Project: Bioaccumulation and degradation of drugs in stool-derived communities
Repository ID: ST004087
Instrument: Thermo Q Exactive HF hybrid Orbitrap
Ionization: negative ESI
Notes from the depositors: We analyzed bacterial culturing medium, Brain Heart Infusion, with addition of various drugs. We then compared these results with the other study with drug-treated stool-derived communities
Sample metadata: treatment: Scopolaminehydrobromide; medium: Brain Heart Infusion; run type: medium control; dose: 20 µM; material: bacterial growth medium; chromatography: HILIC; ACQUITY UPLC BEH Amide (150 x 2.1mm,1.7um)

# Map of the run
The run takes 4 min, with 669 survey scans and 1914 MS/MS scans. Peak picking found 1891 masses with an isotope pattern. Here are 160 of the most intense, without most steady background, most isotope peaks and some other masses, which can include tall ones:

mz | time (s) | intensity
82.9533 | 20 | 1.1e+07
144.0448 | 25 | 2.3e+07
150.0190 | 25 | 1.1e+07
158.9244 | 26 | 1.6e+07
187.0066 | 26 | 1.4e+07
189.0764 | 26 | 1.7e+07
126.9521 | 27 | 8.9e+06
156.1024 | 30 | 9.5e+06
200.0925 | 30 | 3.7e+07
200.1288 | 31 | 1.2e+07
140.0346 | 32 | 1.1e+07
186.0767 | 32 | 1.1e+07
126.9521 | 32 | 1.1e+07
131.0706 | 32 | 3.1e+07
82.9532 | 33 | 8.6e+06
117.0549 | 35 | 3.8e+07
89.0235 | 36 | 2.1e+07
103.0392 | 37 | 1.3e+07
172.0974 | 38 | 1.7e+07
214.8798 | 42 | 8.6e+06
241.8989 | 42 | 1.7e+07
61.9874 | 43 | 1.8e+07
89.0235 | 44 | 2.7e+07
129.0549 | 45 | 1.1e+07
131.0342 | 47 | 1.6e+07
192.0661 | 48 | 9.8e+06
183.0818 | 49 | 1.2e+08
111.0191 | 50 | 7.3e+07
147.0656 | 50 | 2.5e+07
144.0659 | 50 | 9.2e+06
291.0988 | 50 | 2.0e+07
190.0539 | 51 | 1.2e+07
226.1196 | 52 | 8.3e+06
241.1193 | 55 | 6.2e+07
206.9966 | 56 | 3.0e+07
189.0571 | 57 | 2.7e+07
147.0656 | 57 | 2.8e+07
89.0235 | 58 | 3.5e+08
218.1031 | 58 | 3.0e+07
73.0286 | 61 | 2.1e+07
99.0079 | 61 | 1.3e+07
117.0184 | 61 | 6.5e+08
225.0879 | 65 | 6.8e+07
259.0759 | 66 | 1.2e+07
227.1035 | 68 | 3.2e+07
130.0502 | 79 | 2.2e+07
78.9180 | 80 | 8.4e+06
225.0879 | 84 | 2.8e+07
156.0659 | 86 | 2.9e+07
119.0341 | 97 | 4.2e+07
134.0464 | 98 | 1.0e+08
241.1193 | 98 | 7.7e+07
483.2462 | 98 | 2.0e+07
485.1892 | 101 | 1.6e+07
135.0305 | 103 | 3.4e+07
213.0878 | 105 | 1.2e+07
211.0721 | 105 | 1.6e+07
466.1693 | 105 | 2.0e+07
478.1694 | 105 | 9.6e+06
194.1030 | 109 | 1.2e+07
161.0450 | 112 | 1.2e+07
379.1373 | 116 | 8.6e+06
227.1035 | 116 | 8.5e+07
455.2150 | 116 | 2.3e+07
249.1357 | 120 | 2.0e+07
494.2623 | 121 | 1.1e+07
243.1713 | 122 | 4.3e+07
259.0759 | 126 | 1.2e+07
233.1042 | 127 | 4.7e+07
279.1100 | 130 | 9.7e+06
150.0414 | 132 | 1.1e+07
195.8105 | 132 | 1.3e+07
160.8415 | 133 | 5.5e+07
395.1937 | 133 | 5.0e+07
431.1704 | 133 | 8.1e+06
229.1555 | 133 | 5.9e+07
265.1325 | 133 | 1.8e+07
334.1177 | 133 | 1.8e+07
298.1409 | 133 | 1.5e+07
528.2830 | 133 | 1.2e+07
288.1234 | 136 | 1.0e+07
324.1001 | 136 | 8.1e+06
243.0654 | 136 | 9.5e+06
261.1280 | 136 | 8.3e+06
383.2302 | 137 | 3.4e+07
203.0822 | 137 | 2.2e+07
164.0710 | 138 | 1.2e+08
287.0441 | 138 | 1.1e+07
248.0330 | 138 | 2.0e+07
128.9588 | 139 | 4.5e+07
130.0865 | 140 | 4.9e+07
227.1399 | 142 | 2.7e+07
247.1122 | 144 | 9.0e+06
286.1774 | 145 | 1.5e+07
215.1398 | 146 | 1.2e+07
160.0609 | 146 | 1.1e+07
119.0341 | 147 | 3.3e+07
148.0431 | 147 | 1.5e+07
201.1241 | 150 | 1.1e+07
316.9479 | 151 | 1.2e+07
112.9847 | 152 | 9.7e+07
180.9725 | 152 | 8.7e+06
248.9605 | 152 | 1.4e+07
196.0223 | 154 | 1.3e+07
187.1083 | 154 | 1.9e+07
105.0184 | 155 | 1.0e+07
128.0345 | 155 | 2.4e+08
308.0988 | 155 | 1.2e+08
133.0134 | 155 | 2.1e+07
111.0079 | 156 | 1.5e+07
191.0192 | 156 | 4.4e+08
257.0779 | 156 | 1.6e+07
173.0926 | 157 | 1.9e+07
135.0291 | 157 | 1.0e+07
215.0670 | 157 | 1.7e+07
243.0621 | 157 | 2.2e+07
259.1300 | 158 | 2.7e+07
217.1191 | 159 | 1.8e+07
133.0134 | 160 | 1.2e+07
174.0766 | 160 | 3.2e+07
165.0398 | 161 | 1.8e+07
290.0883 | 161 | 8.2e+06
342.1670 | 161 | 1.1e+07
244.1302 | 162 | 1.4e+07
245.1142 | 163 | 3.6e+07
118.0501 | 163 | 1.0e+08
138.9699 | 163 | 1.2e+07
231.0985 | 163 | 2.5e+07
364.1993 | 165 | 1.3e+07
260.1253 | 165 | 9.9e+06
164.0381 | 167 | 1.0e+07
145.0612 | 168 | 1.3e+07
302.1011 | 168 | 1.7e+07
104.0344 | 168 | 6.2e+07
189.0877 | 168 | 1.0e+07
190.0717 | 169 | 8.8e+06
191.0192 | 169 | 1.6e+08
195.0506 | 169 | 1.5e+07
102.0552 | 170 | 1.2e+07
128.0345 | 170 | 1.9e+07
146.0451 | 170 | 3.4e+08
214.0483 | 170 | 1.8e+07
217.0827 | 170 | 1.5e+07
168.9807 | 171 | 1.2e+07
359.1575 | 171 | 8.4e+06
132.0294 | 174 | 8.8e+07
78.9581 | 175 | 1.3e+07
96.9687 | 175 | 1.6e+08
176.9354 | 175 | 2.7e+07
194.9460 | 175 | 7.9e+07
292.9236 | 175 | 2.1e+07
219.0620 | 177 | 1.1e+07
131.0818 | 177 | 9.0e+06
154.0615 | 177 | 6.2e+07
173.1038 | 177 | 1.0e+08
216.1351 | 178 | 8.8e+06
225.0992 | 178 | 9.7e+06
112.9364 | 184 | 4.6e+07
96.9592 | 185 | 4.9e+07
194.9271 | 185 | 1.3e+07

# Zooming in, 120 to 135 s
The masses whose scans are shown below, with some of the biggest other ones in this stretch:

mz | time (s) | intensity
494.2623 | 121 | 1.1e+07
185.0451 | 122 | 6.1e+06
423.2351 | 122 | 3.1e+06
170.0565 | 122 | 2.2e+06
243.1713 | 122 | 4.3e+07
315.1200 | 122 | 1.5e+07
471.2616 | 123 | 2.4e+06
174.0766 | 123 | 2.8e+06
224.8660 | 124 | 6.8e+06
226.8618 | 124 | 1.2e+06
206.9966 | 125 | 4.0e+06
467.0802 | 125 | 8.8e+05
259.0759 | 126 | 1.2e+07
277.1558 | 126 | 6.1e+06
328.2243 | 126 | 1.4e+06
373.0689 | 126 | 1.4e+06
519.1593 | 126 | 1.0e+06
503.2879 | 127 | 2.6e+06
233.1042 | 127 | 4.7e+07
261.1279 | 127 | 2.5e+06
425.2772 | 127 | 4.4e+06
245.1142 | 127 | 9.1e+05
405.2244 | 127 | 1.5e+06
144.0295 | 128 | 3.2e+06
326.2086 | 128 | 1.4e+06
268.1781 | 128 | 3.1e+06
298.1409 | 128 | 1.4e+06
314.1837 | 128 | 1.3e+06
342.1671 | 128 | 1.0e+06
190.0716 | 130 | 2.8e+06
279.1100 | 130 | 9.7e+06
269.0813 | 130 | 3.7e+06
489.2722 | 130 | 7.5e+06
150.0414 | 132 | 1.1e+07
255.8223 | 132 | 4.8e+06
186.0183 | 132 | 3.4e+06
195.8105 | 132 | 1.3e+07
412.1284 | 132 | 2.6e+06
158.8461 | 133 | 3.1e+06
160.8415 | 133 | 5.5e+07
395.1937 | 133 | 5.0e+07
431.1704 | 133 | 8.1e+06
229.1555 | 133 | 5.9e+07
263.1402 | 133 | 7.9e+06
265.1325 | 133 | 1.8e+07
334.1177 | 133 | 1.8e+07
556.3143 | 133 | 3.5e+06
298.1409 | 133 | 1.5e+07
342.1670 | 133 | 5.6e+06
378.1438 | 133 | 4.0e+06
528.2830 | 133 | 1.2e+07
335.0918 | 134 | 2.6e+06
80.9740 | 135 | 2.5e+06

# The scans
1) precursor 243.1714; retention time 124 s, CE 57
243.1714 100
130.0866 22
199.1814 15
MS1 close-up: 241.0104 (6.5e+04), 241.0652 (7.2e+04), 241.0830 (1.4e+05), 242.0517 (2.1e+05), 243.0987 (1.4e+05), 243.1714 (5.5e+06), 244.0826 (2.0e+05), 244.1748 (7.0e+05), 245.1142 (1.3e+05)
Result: Ion C12H23N2O3-, likely [M-H]- of C12H24N2O3; structure open. Estimated probability 1.00. Likely class: Carboxylic acids and derivatives.
Peak assignments:
- 130.0866 = C6H12NO2- (loss of C6H11NO)
- 199.1814 = C11H23N2O- (loss of CO2)
- 243.1714 = C12H23N2O3- precursor

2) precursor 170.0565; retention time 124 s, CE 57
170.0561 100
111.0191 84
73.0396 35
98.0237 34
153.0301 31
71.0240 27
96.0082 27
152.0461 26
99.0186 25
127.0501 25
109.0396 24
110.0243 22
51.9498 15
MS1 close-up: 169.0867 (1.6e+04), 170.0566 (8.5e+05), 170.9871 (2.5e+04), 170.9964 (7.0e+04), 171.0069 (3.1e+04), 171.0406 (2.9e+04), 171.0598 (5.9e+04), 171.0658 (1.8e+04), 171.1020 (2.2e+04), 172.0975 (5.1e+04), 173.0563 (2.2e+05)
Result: Composition C6H8N3O3-; not identified further. Estimated probability 1.00. Likely class: Carboxylic acids and derivatives. May be an in-source fragment.
Peak assignments:
- 71.0240 = C2H3N2O- (loss of C4H5NO2)
- 73.0396 = C2H5N2O- (loss of C4H3NO2)
- 96.0082 = C4H2NO2- (loss of C2H6N2O)
- 98.0237 = C4H4NO2- (loss of C2H4N2O)
- 99.0186 = C3H3N2O2- (loss of C3H5NO)
- 109.0396 = C5H5N2O- (loss of CH3NO2)
- 110.0243 = C5H4NO2- (loss of CH4N2O)
- 111.0191 = C4H3N2O2- (loss of C2H5NO)
- 127.0501 = C5H7N2O2- (loss of HNCO)
- 152.0461 = C6H6N3O2- (loss of H2O)
- 153.0301 = C6H5N2O3- (loss of NH3)
- 170.0561 = C6H8N3O3- precursor

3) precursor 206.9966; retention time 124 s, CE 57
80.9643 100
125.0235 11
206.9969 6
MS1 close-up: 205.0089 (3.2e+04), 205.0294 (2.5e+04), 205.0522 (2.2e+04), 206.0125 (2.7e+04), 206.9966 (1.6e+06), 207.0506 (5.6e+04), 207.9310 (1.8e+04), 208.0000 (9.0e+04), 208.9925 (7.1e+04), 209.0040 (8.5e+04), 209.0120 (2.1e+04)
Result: Composition C6H7O6S-; not identified further. Estimated probability 1.00.
Peak assignments:
- 80.9643 = HO3S- (loss of C6H6O3)
- 125.0235 = C6H5O3- (loss of H2O3S)
- 206.9969 = C6H7O6S- precursor

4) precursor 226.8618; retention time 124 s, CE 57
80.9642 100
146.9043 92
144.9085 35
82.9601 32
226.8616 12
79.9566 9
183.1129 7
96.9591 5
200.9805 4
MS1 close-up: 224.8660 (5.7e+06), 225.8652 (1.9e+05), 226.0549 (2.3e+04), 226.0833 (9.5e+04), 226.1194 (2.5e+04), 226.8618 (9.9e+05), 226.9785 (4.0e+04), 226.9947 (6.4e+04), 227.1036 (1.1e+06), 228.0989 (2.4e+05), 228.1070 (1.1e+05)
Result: Likely inorganic or metal-containing ion. Estimated probability 0.80. The spectrum may be mixed.

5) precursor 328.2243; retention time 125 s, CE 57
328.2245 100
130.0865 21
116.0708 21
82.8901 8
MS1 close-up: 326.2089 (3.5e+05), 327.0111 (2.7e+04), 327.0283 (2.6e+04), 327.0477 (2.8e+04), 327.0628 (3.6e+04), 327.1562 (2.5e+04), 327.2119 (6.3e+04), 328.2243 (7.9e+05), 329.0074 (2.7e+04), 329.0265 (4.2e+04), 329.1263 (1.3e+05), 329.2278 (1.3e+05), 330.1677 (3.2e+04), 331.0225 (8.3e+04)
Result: Ion C16H30N3O4-, likely [M-H]- of C16H31N3O4; structure open. A better scan would help confirm this. Estimated probability 0.91.
Peak assignments:
- 116.0708 = C5H10NO2-
- 130.0865 = C6H12NO2- (loss of C10H18N2O2)
- 328.2245 = C16H30N3O4- precursor

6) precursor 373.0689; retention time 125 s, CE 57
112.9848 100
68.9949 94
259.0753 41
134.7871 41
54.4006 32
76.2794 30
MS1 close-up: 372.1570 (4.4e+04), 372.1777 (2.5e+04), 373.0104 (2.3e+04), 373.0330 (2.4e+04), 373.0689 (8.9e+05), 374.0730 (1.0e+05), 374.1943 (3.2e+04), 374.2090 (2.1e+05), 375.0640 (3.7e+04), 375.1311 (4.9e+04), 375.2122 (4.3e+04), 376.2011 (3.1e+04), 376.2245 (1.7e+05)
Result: Composition C12H16F3N2O6S-; not identified further. Estimated probability 0.98. Likely class: Carboxylic acids and derivatives. This ion alone may not settle the call.
Peak assignments:
- 68.9949 = CF3-

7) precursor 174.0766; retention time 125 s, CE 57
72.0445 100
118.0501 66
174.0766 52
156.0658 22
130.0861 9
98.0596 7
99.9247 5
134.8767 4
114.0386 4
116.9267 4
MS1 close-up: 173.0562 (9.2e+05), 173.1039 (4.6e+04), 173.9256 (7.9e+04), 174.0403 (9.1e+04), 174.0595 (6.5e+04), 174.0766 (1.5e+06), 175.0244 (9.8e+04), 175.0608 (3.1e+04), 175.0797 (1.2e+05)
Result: Composition C7H12NO4-; not identified further. Estimated probability 1.00.
Peak assignments:
- 72.0445 = C3H6NO- (loss of C4H6O3)
- 98.0596 = C5H8NO- (loss of C2H4O3)
- 118.0501 = C4H8NO3- (loss of C3H4O)
- 130.0861 = C6H12NO2- (loss of CO2)
- 156.0658 = C7H10NO3- (loss of H2O)
- 174.0766 = C7H12NO4- precursor

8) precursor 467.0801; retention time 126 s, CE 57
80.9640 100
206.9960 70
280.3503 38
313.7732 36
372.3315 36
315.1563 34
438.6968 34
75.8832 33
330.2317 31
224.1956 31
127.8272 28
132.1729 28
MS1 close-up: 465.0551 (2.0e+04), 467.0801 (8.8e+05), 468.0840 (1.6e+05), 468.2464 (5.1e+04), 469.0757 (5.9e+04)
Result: Likely inorganic or metal-containing ion. A better scan would help confirm this. Estimated probability 0.78.

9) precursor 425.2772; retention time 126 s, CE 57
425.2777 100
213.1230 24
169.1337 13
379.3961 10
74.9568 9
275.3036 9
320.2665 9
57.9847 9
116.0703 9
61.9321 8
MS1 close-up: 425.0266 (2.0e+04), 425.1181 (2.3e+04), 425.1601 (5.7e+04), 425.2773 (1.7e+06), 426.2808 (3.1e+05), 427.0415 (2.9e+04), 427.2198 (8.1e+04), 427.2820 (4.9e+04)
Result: Ion C21H37N4O5-, likely [M-H]- of C21H38N4O5; structure open. A better scan would help confirm this. Estimated probability 0.78.
Peak assignments:
- 116.0703 = C5H10NO2-
- 169.1337 = C9H17N2O-
- 213.1230 = C10H17N2O3-
- 320.2665 = C19H34N3O- (loss of C2H3NO4)
- 425.2777 = C21H37N4O5- precursor
Ranked candidates for C21H38N4O5 [M-H]-:
- CC(C)CC(NC(=O)C(N)C(C)C)C(=O)N1CCCC1C(=O)NC(C(=O)O)C(C)C, p=8%
- CCC(C)C(NC(=O)C(N)C(C)C)C(=O)N1CCCC1C(=O)NC(C(=O)O)C(C)C (in silico), p=3%
- CC(C)CC(N)C(=O)NC(C(=O)N1CCCC1C(=O)NC(C(=O)O)C(C)C)C(C)C (in silico), p=3%
- other, p=86%

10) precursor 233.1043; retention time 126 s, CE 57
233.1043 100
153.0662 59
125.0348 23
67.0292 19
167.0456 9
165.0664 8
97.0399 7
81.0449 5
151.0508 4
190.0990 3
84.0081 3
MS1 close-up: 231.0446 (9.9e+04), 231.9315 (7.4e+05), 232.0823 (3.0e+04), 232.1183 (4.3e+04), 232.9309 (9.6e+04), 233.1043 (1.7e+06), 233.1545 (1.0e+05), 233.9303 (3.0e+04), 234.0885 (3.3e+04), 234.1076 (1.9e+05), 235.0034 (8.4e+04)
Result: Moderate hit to Cyclo(his-pro), C1(=O)NC(Cc2cnc[nH]2)C(=O)N2CCCC12; C11H14N4O2 as [M-H]-. The formula is firmer than the structure.
Peak assignments:
- 67.0292 = C3H3N2- (loss of C8H10N2O2)
- 81.0449 = C4H5N2- (loss of C7H8N2O2)
- 84.0081 = C3H2NO2- (loss of C8H11N3)
- 97.0399 = C4H5N2O- (loss of C7H8N2O)
- 125.0348 = C5H5N2O2- (loss of C6H8N2)
- 151.0508 = C7H7N2O2- (loss of C4H6N2)
- 153.0662 = C7H9N2O2- (loss of C4H4N2)
- 165.0664 = C8H9N2O2- (loss of C3H4N2)
- 190.0990 = C10H12N3O- (loss of HNCO)
- 233.1043 = C11H13N4O2- precursor

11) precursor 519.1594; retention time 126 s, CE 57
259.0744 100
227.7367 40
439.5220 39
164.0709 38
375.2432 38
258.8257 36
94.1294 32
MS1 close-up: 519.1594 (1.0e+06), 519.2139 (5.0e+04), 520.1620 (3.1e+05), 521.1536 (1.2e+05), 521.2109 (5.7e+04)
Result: Composition C20H31N4O8S2-; not identified further. This ion alone may not settle the call. Much of the strong signal is not assigned to this ion.

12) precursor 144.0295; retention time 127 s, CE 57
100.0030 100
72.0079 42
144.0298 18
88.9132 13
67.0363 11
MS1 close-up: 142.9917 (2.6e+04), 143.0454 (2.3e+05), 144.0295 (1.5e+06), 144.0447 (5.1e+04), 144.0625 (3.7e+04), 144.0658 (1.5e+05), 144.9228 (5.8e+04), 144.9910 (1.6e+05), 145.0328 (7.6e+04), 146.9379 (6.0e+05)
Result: Ion C5H6NO4-, likely [M-H]- of C5H7NO4; structure open. Estimated probability 0.73.
Peak assignments:
- 72.0079 = C2H2NO2- (loss of C3H4O2)
- 100.0030 = C3H2NO3- (loss of C2H4O)
- 144.0298 = C5H6NO4- precursor

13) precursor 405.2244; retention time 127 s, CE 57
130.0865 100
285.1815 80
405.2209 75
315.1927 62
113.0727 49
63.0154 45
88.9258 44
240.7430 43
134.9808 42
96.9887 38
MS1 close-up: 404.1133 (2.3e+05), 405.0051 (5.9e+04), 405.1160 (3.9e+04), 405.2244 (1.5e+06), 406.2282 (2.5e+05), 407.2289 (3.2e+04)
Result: Ion C18H33N2O8-, likely [M-H]- of C18H34N2O8; structure open. A better scan would help confirm this. Estimated probability 0.76.
Peak assignments:
- 130.0865 = C6H12NO2-
- 285.1815 = C14H25N2O4- (loss of C4H8O4)
- 315.1927 = C15H27N2O5- (loss of C3H6O3)
- 405.2209 = C18H33N2O8- precursor

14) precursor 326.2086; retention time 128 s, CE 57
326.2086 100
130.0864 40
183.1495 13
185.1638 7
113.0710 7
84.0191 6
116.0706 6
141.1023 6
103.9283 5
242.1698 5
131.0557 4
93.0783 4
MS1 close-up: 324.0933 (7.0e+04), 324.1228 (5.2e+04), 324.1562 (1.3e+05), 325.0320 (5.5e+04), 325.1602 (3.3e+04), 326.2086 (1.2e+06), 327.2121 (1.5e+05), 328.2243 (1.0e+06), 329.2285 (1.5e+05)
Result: Ion C16H28N3O4-, likely [M-H]- of C16H29N3O4; structure open. Estimated probability 0.94.
Peak assignments:
- 113.0710 = C5H9N2O-
- 116.0706 = C5H10NO2-
- 130.0864 = C6H12NO2- (loss of C10H16N2O2)
- 141.1023 = C7H13N2O- (loss of C9H15NO3)
- 183.1495 = C10H19N2O- (loss of C6H9NO3)
- 185.1638 = C10H21N2O- (loss of C6H7NO3)
- 326.2086 = C16H28N3O4- precursor
Ranked candidates for C16H29N3O4 [M-H]-:
- Diprotin B, CC(C)CC(NC(=O)C1CCCN1C(=O)C(N)C(C)C)C(=O)O, p=18%
- CCC(C)C(NC(=O)C1CCCN1C(=O)C(N)C(C)C)C(=O)O, p=18%
- other, p=64%

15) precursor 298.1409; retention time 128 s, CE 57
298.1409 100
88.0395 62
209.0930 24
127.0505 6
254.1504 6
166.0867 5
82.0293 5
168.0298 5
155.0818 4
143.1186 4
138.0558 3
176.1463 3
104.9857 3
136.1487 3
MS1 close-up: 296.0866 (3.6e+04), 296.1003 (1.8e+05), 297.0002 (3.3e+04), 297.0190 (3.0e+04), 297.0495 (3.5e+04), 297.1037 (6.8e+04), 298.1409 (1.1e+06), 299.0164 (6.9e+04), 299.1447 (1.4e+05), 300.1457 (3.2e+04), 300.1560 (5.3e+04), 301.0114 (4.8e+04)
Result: Composition C13H20N3O5-; not identified further. Estimated probability 1.00.
Peak assignments:
- 82.0293 = C4H4NO-
- 88.0395 = C3H6NO2-
- 127.0505 = C5H7N2O2- (loss of C8H13NO3)
- 138.0558 = C7H8NO2- (loss of C6H12N2O3)
- 143.1186 = C7H15N2O- (loss of C6H5NO4)
- 155.0818 = C7H11N2O2- (loss of C6H9NO3)
- 166.0867 = C9H12NO2- (loss of C4H8N2O3)
- 168.0298 = C7H6NO4- (loss of C6H14N2O)
- 209.0930 = C10H13N2O3- (loss of C3H7NO2)
- 254.1504 = C12H20N3O3- (loss of CO2)
- 298.1409 = C13H20N3O5- precursor

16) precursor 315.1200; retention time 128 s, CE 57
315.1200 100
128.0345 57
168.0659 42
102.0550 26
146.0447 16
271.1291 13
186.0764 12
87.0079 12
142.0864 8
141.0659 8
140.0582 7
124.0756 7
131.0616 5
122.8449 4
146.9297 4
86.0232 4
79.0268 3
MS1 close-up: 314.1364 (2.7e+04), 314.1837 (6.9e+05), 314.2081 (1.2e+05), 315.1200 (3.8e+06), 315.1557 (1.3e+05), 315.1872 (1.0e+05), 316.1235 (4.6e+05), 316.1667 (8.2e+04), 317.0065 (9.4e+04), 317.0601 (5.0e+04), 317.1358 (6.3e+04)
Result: Composition C13H19N2O7-; not identified further. Estimated probability 1.00. Likely class: Carboxylic acids and derivatives.
Peak assignments:
- 86.0232 = C3H4NO2-
- 87.0079 = C3H3O3-
- 102.0550 = C4H8NO2-
- 124.0756 = C7H10NO- (loss of C6H9NO6)
- 128.0345 = C5H6NO3- (loss of C8H13NO4)
- 131.0616 = C8H7N2- (loss of C5H12O7)
- 141.0659 = C6H9N2O2- (loss of C7H10O5)
- 142.0864 = C7H12NO2- (loss of C6H7NO5)
- 146.0447 = C5H8NO4- (loss of C8H11NO3)
- 168.0659 = C8H10NO3- (loss of C5H9NO4)
- 186.0764 = C8H12NO4- (loss of C5H7NO3)
- 271.1291 = C12H19N2O5- (loss of CO2)
- 315.1200 = C13H19N2O7- precursor

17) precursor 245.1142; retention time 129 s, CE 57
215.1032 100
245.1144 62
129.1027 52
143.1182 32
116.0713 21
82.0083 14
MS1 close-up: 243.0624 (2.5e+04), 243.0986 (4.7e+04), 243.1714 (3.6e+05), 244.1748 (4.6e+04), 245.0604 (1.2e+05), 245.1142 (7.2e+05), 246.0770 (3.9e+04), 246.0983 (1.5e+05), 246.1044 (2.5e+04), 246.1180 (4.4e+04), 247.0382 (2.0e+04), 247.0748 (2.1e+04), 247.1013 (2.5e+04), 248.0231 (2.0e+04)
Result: Ion C10H17N2O5-, likely [M-H]- of C10H18N2O5; structure open. A better scan would help confirm this. Estimated probability 0.92.
Peak assignments:
- 116.0713 = C5H10NO2- (loss of C5H7NO3)
- 129.1027 = C6H13N2O- (loss of C4H4O4)
- 143.1182 = C7H15N2O- (loss of C3H2O4)
- 215.1032 = C9H15N2O4- (loss of CH2O)
- 245.1144 = C10H17N2O5- precursor
Ranked candidates for C10H18N2O5 [M-H]-:
- CC(=O)NC(CO)C(=O)NC(C(=O)O)C(C)C (in silico), p=15%
- other, p=85%

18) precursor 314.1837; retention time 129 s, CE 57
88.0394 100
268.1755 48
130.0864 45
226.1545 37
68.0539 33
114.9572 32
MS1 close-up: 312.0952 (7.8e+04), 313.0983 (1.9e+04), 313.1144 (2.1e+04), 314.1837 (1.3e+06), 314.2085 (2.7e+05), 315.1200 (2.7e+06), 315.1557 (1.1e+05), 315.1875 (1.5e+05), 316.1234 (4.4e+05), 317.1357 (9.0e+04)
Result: Tentative composition C13H24N5O4-. This ion alone may not settle the call. Estimated probability 0.81.
Peak assignments:
- 88.0394 = C3H6NO2-
- 130.0864 = C6H12NO2- (loss of C7H12N4O2)
- 226.1545 = C11H20N3O2- (loss of C2H4N2O2)
- 268.1755 = C12H22N5O2- (loss of CH2O2)

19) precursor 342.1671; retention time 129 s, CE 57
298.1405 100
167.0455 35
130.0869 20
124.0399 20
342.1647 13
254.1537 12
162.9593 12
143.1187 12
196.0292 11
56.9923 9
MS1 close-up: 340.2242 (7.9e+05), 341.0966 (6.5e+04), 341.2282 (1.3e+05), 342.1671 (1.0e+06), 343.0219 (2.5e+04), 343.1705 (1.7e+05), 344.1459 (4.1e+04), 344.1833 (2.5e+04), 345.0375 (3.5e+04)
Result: Ion C15H24N3O6-, likely [M-H]- of C15H25N3O6; structure open. Estimated probability 0.96.
Peak assignments:
- 124.0399 = C6H6NO2-
- 130.0869 = C6H12NO2-
- 143.1187 = C7H15N2O- (loss of C8H9NO5)
- 167.0455 = C7H7N2O3- (loss of C8H17NO3)
- 298.1405 = C13H20N3O5- (loss of C2H4O)
- 342.1647 = C15H24N3O6- precursor
Ranked candidates for C15H25N3O6 [M-H]-:
- CCC(C)C(NC(=O)C(NC(=O)C1CCC(=O)N1)C(C)O)C(=O)O (in silico), p=6%
- CC(C)CC(NC(=O)C(NC(=O)C1CCC(=O)N1)C(C)O)C(=O)O (in silico), p=5%
- other, p=89%

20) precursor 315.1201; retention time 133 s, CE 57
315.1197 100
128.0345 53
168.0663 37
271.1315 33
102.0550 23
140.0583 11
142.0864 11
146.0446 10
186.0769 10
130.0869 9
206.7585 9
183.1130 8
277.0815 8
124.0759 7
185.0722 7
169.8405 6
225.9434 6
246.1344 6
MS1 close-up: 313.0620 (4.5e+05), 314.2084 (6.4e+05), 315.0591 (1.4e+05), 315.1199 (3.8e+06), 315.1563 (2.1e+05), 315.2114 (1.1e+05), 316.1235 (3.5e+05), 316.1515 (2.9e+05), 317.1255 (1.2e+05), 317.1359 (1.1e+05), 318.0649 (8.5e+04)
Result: Ion C13H19N2O7-, likely [M-H]- of C13H20N2O7; structure open. Estimated probability 0.96.
Peak assignments:
- 102.0550 = C4H8NO2-
- 124.0759 = C7H10NO- (loss of C6H9NO6)
- 128.0345 = C5H6NO3- (loss of C8H13NO4)
- 130.0869 = C6H12NO2- (loss of C7H7NO5)
- 142.0864 = C7H12NO2- (loss of C6H7NO5)
- 146.0446 = C5H8NO4- (loss of C8H11NO3)
- 168.0663 = C8H10NO3- (loss of C5H9NO4)
- 183.1130 = C9H15N2O2- (loss of C4H4O5)
- 185.0722 = C11H9N2O-
- 186.0769 = C8H12NO4- (loss of C5H7NO3)
- 315.1197 = C13H19N2O7- precursor
Ranked candidates for C13H20N2O7 [M-H]-:
- CC(=O)C(=O)NC(C(=O)NC(CCC(=O)O)C(=O)O)C(C)C (in silico), p=11%
- other, p=89%

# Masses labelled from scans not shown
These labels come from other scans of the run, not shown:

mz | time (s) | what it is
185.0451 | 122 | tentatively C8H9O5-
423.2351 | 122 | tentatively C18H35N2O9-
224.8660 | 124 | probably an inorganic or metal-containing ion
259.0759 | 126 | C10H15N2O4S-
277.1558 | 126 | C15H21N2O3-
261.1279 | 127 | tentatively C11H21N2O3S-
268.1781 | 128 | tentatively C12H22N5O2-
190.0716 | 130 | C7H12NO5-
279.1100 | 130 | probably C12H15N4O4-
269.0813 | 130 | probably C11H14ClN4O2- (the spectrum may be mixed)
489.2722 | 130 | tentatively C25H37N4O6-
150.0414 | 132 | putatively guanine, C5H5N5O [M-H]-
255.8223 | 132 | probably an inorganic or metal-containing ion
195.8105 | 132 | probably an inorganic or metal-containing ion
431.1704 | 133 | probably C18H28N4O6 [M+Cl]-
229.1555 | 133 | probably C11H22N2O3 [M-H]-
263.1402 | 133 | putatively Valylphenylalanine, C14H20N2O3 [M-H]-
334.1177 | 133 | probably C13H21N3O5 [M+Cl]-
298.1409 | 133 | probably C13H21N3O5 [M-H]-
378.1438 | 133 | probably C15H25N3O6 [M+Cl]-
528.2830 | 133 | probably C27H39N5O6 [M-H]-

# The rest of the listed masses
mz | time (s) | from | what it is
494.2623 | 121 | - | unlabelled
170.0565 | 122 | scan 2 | C6H8N3O3-
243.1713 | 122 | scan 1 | probably C12H24N2O3 [M-H]-
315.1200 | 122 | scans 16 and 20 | probably C13H20N2O7 [M-H]-
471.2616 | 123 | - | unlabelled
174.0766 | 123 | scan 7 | C7H12NO4-
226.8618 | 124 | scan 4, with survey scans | probably an isotope peak of 224.8660
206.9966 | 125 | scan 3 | C6H7O6S-
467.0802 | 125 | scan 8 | probably an inorganic or metal-containing ion
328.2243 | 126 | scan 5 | probably C16H31N3O4 [M-H]-
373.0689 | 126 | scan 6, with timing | probably [M+CF3COO]- of the molecule that gives 259.0759 (C10H16N2O4S)
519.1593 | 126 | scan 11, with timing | probably [2M-H]- of the molecule that gives 259.0759 (C10H16N2O4S)
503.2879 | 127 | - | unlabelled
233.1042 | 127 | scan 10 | tentatively Cyclo(his-pro) or an isomer, C11H14N4O2 [M-H]-
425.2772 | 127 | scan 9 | probably C21H38N4O5 [M-H]-
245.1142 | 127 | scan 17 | probably C10H18N2O5 [M-H]-
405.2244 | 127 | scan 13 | probably C18H34N2O8 [M-H]-
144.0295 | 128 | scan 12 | probably C5H7NO4 [M-H]-
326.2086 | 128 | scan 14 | probably C16H29N3O4 [M-H]-
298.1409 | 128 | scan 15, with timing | C13H20N3O5-, probably an in-source fragment of the molecule that gives 342.1671 (C15H25N3O6)
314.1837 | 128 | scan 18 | tentatively C13H24N5O4-
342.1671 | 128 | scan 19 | probably C15H25N3O6 [M-H]-
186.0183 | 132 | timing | probably [M+Cl]- of the molecule that gives 150.0414 (putatively guanine)
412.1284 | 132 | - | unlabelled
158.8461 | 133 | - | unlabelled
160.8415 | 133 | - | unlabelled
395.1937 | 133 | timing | probably [M-H]- of the molecule that gives 431.1704 (C18H28N4O6)
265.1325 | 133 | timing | probably [M+Cl]- of the molecule that gives 229.1555 (C11H22N2O3)
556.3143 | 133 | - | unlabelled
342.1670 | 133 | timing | probably [M-H]- of the molecule that gives 378.1438 (C15H25N3O6)
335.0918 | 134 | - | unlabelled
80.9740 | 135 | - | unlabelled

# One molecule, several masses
- At 126 s, 3 masses probably come from one molecule, C10H16N2O4S: 259.0759 [M-H]-, 373.0689 [M+CF3COO]- and 519.1593 [2M-H]-.
- At 128 s, 2 masses probably come from one molecule, C15H25N3O6: 342.1671 [M-H]- and 298.1409 fragment.
- At 132 s, 2 masses probably come from one molecule, putatively guanine (C5H5N5O): 150.0414 [M-H]- and 186.0183 [M+Cl]-.
- At 133 s, 2 masses probably come from one molecule, C18H28N4O6: 431.1704 [M+Cl]- and 395.1937 [M-H]-.
- At 133 s, 2 masses probably come from one molecule, C11H22N2O3: 229.1555 [M-H]- and 265.1325 [M+Cl]-.
- At 133 s, 2 masses probably come from one molecule, C15H25N3O6: 378.1438 [M+Cl]- and 342.1670 [M-H]-.